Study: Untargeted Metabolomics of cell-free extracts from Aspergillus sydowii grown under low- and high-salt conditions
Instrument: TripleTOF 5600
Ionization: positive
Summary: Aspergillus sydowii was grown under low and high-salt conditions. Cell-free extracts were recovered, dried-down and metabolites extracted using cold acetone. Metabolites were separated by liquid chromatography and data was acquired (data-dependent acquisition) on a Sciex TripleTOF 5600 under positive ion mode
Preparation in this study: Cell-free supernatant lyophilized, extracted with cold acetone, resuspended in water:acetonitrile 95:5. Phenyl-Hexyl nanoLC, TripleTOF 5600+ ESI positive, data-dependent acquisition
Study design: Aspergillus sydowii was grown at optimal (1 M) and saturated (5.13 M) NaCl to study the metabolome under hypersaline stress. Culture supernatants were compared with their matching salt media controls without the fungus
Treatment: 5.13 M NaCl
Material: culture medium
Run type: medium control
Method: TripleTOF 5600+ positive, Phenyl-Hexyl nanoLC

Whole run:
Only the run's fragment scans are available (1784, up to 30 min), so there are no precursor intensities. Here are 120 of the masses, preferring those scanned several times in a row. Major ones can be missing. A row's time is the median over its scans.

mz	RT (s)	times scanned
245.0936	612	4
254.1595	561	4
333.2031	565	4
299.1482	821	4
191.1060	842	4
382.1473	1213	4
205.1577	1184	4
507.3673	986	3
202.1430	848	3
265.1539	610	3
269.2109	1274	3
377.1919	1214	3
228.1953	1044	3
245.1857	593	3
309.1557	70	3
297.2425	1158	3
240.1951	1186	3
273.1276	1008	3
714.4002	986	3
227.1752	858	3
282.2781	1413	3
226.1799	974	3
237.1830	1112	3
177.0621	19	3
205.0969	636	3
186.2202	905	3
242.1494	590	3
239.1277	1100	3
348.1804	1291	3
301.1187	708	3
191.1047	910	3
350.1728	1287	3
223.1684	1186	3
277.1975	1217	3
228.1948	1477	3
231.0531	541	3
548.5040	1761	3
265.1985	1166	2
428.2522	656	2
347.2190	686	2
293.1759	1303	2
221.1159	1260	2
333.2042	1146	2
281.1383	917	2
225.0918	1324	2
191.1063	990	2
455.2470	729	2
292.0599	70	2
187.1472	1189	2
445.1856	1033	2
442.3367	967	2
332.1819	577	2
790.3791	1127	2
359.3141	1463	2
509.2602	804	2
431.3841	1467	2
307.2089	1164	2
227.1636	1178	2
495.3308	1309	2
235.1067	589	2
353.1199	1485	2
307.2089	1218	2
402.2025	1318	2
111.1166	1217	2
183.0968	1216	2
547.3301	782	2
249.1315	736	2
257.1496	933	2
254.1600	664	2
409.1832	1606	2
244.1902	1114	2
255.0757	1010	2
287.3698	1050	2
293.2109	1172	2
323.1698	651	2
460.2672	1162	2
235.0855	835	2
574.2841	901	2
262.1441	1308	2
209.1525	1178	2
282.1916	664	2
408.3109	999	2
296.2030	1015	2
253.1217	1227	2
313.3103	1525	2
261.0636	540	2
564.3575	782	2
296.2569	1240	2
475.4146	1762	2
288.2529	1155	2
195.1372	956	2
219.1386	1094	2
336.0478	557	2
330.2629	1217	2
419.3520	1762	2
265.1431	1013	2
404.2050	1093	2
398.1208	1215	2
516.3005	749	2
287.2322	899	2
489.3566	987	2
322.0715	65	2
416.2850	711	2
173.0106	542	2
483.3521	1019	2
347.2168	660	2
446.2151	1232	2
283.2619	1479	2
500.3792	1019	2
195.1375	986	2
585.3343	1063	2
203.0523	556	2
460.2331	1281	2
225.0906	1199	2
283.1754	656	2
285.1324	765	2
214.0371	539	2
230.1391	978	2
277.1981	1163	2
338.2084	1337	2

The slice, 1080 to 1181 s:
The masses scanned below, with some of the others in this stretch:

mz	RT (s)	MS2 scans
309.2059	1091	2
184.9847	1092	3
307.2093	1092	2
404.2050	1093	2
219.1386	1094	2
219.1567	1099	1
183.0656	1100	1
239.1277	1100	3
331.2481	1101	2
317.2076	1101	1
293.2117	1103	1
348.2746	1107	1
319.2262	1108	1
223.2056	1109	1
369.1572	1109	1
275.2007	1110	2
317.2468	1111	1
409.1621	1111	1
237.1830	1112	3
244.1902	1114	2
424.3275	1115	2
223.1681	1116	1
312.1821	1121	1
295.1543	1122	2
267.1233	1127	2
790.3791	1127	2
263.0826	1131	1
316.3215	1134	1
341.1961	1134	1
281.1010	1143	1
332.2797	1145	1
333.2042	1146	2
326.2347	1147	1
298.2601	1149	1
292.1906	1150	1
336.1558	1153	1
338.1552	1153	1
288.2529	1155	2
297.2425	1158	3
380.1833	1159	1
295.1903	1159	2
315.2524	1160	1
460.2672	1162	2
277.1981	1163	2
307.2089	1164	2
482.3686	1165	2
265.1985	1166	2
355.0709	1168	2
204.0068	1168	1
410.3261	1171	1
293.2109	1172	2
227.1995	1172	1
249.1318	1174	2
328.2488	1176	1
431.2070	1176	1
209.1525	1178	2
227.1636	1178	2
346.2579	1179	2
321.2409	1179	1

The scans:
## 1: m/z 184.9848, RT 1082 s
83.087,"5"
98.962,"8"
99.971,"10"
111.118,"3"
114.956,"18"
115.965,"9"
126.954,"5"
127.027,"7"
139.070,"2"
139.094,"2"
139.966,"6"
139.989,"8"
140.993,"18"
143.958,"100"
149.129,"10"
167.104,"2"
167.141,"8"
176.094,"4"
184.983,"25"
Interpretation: Likely inorganic or metal-containing ion.

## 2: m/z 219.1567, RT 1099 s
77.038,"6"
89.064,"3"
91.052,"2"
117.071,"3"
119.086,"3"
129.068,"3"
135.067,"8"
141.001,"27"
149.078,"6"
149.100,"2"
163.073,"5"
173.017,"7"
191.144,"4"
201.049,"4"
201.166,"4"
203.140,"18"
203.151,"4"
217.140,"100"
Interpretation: Best ion formula, uncertain: C11H23O4+. May be an in-source fragment.

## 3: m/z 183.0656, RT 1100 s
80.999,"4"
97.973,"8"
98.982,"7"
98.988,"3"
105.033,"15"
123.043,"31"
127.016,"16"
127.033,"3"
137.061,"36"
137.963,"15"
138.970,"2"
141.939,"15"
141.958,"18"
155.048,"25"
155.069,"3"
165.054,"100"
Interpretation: Ion C9H11O4+, likely [M+H]+ of C9H10O4; structure open.
Fragment ions: 165.054 C9H9O3+ (H2O lost); 137.061 C8H9O2+ (CH2O2 lost); 123.043 C7H7O2+ (C2H4O2 lost); 105.033 C7H5O+ (C2H6O3 lost); 80.999 C4HO2+
Possible structures for C9H10O4 [M+H]+ (probability): 0.11 Dihydrocaffeic acid, O=C(O)CCc1ccc(O)c(O)c1; 0.05 COc1ccc(CC(=O)O)cc1O; 0.04 4-Hydroxyphenyllactic acid, CC(O)(C(=O)O)c1ccc(O)cc1; 0.80 not listed

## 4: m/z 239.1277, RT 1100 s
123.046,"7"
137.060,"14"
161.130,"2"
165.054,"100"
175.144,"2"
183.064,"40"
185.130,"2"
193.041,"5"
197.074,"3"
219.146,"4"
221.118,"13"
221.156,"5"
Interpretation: Ion C13H19O4+, likely [M+H]+ of C13H18O4; structure open.
Fragment ions: 221.118 C13H17O3+ (H2O lost); 183.064 C9H11O4+ (C4H8 lost); 165.054 C9H9O3+ (C4H10O lost); 137.060 C8H9O2+

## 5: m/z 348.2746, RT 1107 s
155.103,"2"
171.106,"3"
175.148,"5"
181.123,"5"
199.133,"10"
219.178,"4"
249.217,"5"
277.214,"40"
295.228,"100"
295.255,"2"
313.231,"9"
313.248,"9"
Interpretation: Ion C18H38NO5+, likely [M+NH4]+ of C18H34O5; structure open.
Fragment ions: 295.228 C18H31O3+ (2 H2O + NH3 lost); 277.214 C18H29O2+; 181.123 C11H17O2+; 175.148 C13H19+

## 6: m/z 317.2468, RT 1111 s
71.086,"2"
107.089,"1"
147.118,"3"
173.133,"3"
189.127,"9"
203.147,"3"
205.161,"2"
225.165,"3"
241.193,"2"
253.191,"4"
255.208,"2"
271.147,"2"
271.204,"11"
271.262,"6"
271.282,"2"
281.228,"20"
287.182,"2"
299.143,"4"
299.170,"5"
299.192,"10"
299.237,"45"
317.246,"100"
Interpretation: Composition C21H33O2+; not identified further. Likely class: Steroids and steroid derivatives.
Fragment ions: 317.246 C21H33O2+ precursor; 299.237 C21H31O+ (H2O lost); 281.228 C21H29+ (2 H2O lost); 271.204 C19H27O+ (C2H6O lost); 189.127 C13H17O+; 173.133 C13H17+
Possible structures for C21H32O2 [M+H]+ (probability): 0.25 5beta-pregnan-3,20-dione, CC(=O)C1CCC2C3CCC4CC(=O)CCC4(C)C3CCC12C; 0.10 pregnenolone, CC(=O)C1CCC2C3CC=C4CC(O)CCC4(C)C3CCC12C; 0.04 C=CC1(O)CCC2(C)C(CCC3C4CCC(=O)C4(C)CCC32)C1; 0.61 not listed

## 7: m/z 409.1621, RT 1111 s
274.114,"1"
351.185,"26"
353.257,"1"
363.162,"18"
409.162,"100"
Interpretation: Composition C22H26NaO6+; not identified further. This ion alone may not settle the call.

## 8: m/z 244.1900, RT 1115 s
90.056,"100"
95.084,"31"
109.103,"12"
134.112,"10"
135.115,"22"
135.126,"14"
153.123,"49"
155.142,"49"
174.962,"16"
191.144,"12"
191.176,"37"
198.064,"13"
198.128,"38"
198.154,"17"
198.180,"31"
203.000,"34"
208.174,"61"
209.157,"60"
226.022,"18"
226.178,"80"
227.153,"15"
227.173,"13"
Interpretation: Ion C13H26NO3+, likely [M+H]+ of C13H25NO3; structure open.

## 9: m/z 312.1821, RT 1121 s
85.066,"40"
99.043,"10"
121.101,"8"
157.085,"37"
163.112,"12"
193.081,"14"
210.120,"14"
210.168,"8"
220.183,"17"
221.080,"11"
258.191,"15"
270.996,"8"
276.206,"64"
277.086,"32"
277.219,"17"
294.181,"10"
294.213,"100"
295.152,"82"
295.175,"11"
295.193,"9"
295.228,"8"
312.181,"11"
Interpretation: Mass differences fit HCl to 276.206. Low-mass fragments fit 85.066 C5H9O+.

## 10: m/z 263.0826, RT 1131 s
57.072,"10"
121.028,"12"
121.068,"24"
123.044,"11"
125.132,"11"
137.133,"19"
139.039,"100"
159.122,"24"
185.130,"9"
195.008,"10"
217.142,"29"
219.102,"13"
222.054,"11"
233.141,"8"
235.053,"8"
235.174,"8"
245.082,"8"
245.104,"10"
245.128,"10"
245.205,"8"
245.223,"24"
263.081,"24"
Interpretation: Ranked ion formulas (unconfirmed): C14H16O3P+ 0.10.

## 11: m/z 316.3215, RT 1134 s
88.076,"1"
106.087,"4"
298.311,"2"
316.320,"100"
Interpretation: Composition C19H42NO2+; not identified further.
Fragment ions: 316.320 C19H42NO2+ precursor; 298.311 C19H40NO+ (H2O lost)

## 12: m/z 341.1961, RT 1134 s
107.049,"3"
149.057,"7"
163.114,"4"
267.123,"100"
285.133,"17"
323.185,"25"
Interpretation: Ion C18H29O6+, likely [M+H]+ of C18H28O6; structure open. Likely class: Benzene and substituted derivatives.
Fragment ions: 323.185 C18H27O5+ (H2O lost); 285.133 C14H21O6+ (C4H8 lost); 267.123 C14H19O5+ (C4H10O lost)
Possible structures for C18H28O6 [M+H]+ (probability): 0.21 CC(C)(C)c1cc(CCC(=O)OCC(CO)(CO)CO)ccc1O (in silico); 0.79 not listed

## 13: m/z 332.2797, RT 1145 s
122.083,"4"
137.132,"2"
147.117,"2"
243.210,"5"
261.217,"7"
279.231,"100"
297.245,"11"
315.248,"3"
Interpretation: Ion C18H38NO4+, likely [M+NH4]+ of C18H34O4; structure open.
Fragment ions: 297.245 C18H33O3+ (H2O + NH3 lost); 279.231 C18H31O2+ (2 H2O + NH3 lost); 243.210 C18H27+

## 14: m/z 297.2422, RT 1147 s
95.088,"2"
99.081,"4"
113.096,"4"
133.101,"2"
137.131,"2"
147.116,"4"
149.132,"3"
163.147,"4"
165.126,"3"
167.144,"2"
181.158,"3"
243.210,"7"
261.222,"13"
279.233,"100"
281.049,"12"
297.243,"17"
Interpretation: Composition C18H33O3+; not identified further.
Fragment ions: 297.243 C18H33O3+ precursor; 279.233 C18H31O2+ (H2O lost); 261.222 C18H29O+ (2 H2O lost); 243.210 C18H27+ (3 H2O lost); 147.116 C11H15+; 113.096 C7H13O+

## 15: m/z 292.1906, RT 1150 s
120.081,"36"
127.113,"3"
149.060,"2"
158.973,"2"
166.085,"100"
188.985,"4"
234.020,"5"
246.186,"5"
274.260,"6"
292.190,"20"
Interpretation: Level 3: C17H25NO3 | [M+H]+ | Phe-C8:0 or isomer | CCCCCCCC(=O)NC(Cc1ccccc1)C(=O)O.
Fragment ions: 292.190 C17H26NO3+ precursor; 246.186 C16H24NO+ (CH2O2 lost); 166.085 C9H12NO2+; 149.060 C9H9O2+; 127.113 C8H15O+; 120.081 C8H10N+

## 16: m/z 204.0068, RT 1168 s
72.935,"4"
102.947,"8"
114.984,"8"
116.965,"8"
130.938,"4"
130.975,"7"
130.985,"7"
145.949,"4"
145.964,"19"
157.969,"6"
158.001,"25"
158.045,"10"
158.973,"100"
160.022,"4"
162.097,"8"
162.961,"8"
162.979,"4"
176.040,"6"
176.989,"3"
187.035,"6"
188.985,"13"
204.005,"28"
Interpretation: Likely inorganic or metal-containing ion.

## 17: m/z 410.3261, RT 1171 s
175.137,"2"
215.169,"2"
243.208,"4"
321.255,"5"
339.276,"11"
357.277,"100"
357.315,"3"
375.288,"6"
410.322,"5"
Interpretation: ChenoDeoxyCholic acid, CC(CCC(=O)O)C1CCC2C3C(O)CC4CC(O)CCC4(C)C3CCC12C or a close isomer (C24H40O4, [M+NH4]+). Likely class: Steroids and steroid derivatives.
Fragment ions: 410.322 C24H44NO4+ precursor; 375.288 C24H39O3+ (H2O + NH3 lost); 357.277 C24H37O2+ (2 H2O + NH3 lost); 321.255 C24H33+

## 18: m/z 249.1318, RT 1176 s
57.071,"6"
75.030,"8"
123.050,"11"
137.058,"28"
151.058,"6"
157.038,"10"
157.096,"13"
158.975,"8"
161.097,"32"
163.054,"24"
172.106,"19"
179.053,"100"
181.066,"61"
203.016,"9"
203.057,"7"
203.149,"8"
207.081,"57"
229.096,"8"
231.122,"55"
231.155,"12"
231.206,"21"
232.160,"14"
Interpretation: Mass differences fit H2O to 231.122. Low-mass fragments fit 57.071 C4H9+.

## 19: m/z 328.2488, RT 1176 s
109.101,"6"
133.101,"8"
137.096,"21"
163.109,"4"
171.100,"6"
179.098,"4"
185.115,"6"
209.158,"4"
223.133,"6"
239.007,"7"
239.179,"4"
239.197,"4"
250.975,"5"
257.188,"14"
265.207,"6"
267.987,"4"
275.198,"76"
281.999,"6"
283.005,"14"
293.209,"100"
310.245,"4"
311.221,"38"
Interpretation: Composition C18H34NO4+; not identified further.
Fragment ions: 311.221 C18H31O4+ (NH3 lost); 293.209 C18H29O3+ (H2O + NH3 lost); 275.198 C18H27O2+ (2 H2O + NH3 lost); 257.188 C18H25O+; 239.179 C18H23+; 137.096 C9H13O+; 133.101 C10H13+; 109.101 C8H13+

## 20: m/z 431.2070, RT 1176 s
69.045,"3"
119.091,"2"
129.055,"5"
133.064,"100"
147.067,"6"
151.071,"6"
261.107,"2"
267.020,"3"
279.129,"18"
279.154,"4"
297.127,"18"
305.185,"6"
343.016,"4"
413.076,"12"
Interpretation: Composition C24H31O7+; not identified further. This ion alone may not settle the call.
Fragment ions: 297.127 C22H17O+; 133.064 C9H9O+; 129.055 C6H9O3+

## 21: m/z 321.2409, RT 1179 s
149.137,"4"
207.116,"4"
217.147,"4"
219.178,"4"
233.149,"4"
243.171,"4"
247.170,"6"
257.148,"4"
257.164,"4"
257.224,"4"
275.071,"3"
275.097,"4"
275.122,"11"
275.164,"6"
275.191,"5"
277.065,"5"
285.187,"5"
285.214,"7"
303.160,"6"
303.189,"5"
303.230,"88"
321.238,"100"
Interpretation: Mass differences fit H2O to 303.230. Ranked ion formulas (unconfirmed): C20H33O3+ 0.76. The first would be C20H32O3 as [M+H]+. Under C20H33O3+: fragment formulas: 303.230 C20H31O2+, 257.224 C19H29+, 247.170 C16H23O2+. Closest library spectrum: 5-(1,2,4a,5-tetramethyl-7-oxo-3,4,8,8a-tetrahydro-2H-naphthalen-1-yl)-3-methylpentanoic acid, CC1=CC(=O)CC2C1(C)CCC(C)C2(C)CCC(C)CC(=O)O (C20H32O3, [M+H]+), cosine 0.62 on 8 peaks; too weak to name it.

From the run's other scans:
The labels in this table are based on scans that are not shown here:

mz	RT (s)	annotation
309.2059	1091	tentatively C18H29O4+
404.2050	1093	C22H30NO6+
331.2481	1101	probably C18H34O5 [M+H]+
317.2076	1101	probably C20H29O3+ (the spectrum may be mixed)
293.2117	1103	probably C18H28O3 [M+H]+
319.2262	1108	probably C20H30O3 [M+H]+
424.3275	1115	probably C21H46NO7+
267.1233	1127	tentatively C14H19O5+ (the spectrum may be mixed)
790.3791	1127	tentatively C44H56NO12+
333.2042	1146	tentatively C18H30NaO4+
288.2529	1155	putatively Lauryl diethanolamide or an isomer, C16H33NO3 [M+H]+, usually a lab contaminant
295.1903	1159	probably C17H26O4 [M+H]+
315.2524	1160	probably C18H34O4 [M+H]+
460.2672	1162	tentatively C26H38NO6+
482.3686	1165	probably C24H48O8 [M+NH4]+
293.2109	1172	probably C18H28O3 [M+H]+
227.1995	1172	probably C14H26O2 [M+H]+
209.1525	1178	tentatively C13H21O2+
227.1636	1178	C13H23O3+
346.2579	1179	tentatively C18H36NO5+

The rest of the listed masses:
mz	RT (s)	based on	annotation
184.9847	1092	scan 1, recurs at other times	probably an inorganic or metal-containing ion (perhaps background, or a peak's tail)
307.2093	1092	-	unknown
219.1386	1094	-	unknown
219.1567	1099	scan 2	tentatively C11H23O4+
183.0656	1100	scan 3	probably C9H10O4 [M+H]+
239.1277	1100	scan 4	probably C13H18O4 [M+H]+
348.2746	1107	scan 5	probably C18H34O5 [M+NH4]+
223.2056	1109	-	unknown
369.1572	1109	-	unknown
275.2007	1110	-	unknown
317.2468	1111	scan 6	C21H33O2+
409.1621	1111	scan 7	probably C22H26NaO6+
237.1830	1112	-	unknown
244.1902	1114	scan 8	probably C13H25NO3 [M+H]+
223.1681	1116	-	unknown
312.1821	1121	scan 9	unknown
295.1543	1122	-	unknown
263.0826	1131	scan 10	unknown
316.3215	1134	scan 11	C19H42NO2+
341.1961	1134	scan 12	probably C18H28O6 [M+H]+
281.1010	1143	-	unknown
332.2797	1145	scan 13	probably C18H34O4 [M+NH4]+
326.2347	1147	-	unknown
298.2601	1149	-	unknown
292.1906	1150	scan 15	tentatively Phe-C8:0 or an isomer, C17H25NO3 [M+H]+
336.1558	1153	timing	probably [M+2Na-H]+ of the molecule that gives 292.1906 (tentatively Phe-C8:0 or an isomer)
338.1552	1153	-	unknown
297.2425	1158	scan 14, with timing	probably [M+H-H2O]+ of the molecule that gives 315.2524 (C18H34O4)
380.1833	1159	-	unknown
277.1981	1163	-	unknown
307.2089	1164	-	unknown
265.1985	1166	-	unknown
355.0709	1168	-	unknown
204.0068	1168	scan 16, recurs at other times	probably an inorganic or metal-containing ion (perhaps background, or a peak's tail)
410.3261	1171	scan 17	ChenoDeoxyCholic acid or an isomer, C24H40O4 [M+NH4]+
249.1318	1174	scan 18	unknown
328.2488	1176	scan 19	C18H34NO4+
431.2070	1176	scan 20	probably C24H31O7+
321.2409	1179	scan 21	unknown

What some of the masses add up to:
- At 1150 s, 2 masses probably come from one molecule, tentatively Phe-C8:0 or an isomer (C17H25NO3): 292.1906 [M+H]+ and 336.1558 [M+2Na-H]+.
- At 1160 s, 2 masses probably come from one molecule, C18H34O4: 315.2524 [M+H]+ and 297.2425 [M+H-H2O]+.